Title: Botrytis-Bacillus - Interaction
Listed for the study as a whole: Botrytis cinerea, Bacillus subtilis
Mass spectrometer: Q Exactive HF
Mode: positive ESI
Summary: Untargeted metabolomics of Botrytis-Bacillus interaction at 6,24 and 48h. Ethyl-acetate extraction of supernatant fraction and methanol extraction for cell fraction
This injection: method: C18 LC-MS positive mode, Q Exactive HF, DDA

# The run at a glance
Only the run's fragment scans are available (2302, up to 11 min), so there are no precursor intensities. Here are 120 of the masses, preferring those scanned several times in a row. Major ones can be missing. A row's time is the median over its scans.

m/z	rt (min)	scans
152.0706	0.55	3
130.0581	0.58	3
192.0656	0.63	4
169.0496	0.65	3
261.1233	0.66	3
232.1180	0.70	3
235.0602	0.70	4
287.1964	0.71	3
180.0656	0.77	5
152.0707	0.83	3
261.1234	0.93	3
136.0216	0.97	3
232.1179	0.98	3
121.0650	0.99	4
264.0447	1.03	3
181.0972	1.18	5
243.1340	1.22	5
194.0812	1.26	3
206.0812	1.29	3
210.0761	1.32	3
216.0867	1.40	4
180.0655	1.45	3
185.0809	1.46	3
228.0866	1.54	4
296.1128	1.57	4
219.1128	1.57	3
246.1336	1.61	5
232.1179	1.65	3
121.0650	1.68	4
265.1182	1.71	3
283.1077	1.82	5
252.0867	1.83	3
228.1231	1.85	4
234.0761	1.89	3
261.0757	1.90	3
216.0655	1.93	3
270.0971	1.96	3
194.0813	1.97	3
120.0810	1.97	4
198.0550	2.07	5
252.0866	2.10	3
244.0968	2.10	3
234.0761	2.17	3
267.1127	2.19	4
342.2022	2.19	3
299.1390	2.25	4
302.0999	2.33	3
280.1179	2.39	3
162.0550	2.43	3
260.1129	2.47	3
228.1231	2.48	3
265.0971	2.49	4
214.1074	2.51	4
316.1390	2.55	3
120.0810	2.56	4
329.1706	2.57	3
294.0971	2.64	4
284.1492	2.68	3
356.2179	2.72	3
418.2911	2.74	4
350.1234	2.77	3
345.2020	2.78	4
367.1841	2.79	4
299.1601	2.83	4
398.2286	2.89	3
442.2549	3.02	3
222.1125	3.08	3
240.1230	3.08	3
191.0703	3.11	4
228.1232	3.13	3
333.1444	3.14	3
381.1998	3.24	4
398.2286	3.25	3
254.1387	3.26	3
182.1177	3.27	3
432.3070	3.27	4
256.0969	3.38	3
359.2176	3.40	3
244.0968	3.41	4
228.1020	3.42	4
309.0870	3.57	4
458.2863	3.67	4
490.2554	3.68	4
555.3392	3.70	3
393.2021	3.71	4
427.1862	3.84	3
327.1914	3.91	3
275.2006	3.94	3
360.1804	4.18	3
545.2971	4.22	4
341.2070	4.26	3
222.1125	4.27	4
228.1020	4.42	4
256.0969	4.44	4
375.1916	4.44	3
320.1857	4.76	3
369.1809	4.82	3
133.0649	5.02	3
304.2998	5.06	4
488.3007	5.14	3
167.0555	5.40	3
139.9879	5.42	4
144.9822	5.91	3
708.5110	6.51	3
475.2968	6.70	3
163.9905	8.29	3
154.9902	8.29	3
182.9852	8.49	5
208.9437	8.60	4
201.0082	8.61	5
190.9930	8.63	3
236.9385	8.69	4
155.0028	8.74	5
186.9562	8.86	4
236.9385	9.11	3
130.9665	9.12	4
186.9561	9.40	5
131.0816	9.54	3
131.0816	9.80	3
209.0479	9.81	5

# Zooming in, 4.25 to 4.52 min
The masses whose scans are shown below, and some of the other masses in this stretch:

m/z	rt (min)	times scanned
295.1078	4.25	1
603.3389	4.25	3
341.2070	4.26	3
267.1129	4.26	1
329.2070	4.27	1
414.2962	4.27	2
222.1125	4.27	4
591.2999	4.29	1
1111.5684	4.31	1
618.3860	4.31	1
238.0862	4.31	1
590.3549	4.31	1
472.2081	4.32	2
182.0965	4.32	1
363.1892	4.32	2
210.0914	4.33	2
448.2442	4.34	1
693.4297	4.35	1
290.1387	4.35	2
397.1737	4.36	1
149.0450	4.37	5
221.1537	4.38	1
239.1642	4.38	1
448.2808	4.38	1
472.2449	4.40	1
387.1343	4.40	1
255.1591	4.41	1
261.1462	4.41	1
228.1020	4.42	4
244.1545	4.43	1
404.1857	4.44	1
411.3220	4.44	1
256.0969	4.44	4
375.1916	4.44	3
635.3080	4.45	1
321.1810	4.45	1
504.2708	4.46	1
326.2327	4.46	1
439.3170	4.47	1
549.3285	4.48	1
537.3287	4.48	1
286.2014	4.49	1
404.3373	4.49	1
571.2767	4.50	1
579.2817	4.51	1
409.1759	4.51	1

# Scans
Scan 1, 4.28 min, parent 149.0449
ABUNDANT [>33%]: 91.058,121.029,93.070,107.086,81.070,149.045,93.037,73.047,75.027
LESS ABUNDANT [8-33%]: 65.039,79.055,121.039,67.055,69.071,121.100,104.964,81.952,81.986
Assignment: Low-mass fragments fit 79.055 C6H7+.

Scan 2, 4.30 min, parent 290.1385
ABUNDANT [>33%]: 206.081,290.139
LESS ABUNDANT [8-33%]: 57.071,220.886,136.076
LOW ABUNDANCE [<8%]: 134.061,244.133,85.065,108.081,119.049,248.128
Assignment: Likely formula C16H19NO4 ([M+H]+, ion C16H20NO4+).

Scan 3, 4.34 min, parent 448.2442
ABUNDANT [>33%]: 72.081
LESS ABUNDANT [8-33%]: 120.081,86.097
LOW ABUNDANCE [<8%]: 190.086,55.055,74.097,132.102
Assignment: Likely formula C23H33N3O6 ([M+H]+, ion C23H34N3O6+). A better scan would help confirm this.

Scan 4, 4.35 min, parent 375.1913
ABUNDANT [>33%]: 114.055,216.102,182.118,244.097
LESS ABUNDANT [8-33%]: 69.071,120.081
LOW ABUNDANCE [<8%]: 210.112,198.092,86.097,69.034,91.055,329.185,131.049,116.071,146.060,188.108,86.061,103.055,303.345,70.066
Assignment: Likely formula C20H26N2O5 ([M+H]+, ion C20H27N2O5+).

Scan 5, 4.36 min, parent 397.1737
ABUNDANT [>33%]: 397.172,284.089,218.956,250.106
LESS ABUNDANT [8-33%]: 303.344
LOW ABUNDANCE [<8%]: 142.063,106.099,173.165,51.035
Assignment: Elutes with scan 4, and the two masses fit one molecule, C20H26N2O5, as [M+H]+ there and [M+Na]+ here. The ion is then C20H26N2NaO5+.

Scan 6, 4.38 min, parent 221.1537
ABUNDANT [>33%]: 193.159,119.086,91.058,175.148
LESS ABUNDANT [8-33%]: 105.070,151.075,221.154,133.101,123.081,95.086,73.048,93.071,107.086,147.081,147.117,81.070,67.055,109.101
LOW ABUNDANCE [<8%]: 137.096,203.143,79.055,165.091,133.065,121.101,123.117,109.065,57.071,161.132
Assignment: Ion formula C14H21O2+; adduct and structure open.

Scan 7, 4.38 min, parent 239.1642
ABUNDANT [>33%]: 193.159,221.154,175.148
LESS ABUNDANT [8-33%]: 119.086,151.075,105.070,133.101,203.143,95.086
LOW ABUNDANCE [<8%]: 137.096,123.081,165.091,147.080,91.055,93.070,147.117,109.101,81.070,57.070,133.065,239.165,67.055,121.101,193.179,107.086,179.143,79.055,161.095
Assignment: 3,4-Dimethyl-5-pentyl-2-furanpropanoic acid, C14H22O3, [M+H]+, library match (level 2). SMILES C(CC)CCc1oc(CCC(=O)O)c(C)c1C. Class: Lipids and lipid-like molecules / Fatty Acyls.

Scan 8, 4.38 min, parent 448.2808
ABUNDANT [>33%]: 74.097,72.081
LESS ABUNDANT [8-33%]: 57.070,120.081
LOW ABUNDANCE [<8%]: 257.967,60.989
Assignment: Low-mass fragments fit 120.081 C8H10N+, 74.097 C4H12N+, 72.081 C4H10N+, 57.070 C4H9+. Ranked ion formulas (unconfirmed): C24H38N3O5+ 0.71; C22H43NO6P+ 0.08. The first would be C24H37N3O5 as [M+H]+.

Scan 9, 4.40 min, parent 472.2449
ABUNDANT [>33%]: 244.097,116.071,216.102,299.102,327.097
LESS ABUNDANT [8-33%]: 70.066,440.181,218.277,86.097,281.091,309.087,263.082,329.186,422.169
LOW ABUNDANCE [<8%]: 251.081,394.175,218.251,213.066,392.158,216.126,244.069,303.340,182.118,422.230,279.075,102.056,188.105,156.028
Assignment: Tentative composition C25H34N3O6+.

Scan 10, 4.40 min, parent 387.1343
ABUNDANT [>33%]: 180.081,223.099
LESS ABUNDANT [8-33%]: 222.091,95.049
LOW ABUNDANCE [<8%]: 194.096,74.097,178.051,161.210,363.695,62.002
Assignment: Low-mass fragments fit 95.049 C6H7O+, 74.097 C4H12N+. Ranked ion formulas (unconfirmed): C20H20FN2O5+ 0.12.

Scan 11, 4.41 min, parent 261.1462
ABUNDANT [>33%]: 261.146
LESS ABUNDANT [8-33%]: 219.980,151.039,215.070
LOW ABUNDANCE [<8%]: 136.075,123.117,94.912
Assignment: Appears at about the same time as scan 7, and the two masses fit one molecule, C14H22O3, as [M+H]+ there and [M+Na]+ here. So this ion is probably C14H22NaO3+.

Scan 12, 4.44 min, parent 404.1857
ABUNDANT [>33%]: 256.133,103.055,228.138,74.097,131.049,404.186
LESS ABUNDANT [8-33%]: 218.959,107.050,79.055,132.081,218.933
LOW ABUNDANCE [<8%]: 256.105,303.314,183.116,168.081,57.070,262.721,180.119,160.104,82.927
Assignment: Likely formula C25H25NO4 ([M+H]+, ion C25H26NO4+).

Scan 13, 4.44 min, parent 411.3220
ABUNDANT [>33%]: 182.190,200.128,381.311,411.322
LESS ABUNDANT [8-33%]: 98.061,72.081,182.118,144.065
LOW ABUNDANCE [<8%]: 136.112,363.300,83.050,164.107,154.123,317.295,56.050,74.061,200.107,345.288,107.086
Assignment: Ion formula C23H43N2O4+; adduct and structure open.

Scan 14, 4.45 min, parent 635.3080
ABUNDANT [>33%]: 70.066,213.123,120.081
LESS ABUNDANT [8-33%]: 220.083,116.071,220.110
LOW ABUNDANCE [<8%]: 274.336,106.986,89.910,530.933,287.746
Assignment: Low-mass fragments fit 120.081 C8H10N+, 116.071 C5H10NO2+, 70.066 C4H8N+. Commonly read as 120.081 (phenylalanine immonium), 70.066 (proline immonium), though other structures fit.

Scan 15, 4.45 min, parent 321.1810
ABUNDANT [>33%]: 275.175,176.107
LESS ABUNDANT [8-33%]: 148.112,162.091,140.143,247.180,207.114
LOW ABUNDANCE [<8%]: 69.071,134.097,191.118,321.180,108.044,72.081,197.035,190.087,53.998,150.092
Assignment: Ion formula C17H25N2O4+; adduct and structure open. Likely class: Carboxylic acids and derivatives.

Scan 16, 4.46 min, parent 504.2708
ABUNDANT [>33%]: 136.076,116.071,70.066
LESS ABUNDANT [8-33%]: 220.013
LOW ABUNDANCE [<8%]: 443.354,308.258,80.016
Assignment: Tentative composition C26H38N3O7+.

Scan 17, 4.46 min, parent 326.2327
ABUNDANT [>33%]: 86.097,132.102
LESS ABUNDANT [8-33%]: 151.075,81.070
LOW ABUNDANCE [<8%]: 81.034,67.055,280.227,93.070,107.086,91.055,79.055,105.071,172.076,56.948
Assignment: Likely formula C18H31NO4 ([M+H]+, ion C18H32NO4+).

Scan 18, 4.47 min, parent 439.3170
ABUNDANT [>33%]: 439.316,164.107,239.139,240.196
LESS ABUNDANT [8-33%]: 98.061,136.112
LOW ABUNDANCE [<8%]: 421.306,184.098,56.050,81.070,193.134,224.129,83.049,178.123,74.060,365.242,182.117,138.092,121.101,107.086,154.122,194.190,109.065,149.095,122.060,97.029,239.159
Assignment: Ion formula C24H43N2O5+; adduct and structure open.

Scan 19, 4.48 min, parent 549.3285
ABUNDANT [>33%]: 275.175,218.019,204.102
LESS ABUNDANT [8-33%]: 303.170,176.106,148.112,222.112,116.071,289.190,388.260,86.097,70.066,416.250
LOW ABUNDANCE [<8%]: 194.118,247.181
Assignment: Low-mass fragments fit 148.112 C10H14N+, 116.071 C5H10NO2+, 86.097 C5H12N+, 70.066 C4H8N+.

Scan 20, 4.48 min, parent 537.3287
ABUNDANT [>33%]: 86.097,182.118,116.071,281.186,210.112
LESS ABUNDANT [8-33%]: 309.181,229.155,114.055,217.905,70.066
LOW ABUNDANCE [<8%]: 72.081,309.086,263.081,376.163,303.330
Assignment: Likely formula C27H44N4O7 ([M+H]+, ion C27H45N4O7+). Likely class: Carboxylic acids and derivatives.

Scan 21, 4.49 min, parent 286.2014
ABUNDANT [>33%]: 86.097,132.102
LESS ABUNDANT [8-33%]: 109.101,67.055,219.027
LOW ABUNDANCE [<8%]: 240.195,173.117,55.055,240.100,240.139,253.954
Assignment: Ion formula C15H28NO4+; adduct and structure open.

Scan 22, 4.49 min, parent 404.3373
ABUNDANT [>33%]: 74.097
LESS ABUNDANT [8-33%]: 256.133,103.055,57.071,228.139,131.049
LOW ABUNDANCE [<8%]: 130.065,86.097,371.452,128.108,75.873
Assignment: Tentative composition C22H46NO5+.

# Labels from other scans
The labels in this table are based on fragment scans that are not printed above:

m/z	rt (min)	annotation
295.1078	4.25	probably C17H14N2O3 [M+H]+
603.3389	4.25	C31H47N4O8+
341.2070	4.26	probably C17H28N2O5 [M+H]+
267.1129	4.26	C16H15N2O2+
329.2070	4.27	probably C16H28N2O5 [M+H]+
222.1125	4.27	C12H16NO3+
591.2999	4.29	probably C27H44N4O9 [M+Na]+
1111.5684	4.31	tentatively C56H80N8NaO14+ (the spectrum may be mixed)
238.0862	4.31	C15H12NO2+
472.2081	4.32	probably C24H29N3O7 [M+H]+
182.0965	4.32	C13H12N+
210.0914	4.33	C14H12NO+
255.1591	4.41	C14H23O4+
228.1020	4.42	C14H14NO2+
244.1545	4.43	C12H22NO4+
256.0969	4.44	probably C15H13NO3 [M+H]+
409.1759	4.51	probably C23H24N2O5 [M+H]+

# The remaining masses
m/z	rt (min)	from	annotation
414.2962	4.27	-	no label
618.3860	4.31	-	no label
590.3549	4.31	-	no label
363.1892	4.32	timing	probably [M+Na]+ of the molecule that gives 341.2070 (C17H28N2O5)
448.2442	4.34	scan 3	probably C23H33N3O6 [M+H]+
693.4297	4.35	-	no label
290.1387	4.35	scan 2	probably C16H19NO4 [M+H]+
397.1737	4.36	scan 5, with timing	probably [M+Na]+ of the molecule that gives 375.1916 (C20H26N2O5)
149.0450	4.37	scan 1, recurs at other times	no label (perhaps background, or a peak's tail)
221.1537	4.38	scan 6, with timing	probably [M+H-H2O]+ of the molecule that gives 239.1642 (putatively 3,4-Dimethyl-5-pentyl-2-furanpropanoic acid)
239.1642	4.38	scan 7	putatively 3,4-Dimethyl-5-pentyl-2-furanpropanoic acid, C14H22O3 [M+H]+
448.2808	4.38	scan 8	no label
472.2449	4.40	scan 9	tentatively C25H34N3O6+
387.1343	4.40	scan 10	no label
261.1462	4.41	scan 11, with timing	probably [M+Na]+ of the molecule that gives 239.1642 (putatively 3,4-Dimethyl-5-pentyl-2-furanpropanoic acid)
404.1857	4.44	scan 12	probably C25H25NO4 [M+H]+
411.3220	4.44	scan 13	C23H43N2O4+
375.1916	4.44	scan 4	probably C20H26N2O5 [M+H]+
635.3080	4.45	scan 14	no label
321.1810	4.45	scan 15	C17H25N2O4+
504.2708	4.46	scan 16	tentatively C26H38N3O7+
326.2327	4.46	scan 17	probably C18H31NO4 [M+H]+
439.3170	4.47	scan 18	C24H43N2O5+
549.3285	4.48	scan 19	no label
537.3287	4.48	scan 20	probably C27H44N4O7 [M+H]+
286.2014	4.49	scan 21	C15H28NO4+
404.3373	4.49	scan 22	tentatively C22H46NO5+
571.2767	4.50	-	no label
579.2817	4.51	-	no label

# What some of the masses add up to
- At 4.26 min, 2 masses probably come from one molecule, C17H28N2O5: 341.2070 [M+H]+ and 363.1892 [M+Na]+.
- At 4.38 min, 3 masses probably come from one molecule, putatively 3,4-Dimethyl-5-pentyl-2-furanpropanoic acid (C14H22O3): 239.1642 [M+H]+, 261.1462 [M+Na]+ and 221.1537 [M+H-H2O]+.
- At 4.44 min, 2 masses probably come from one molecule, C20H26N2O5: 375.1916 [M+H]+ and 397.1737 [M+Na]+.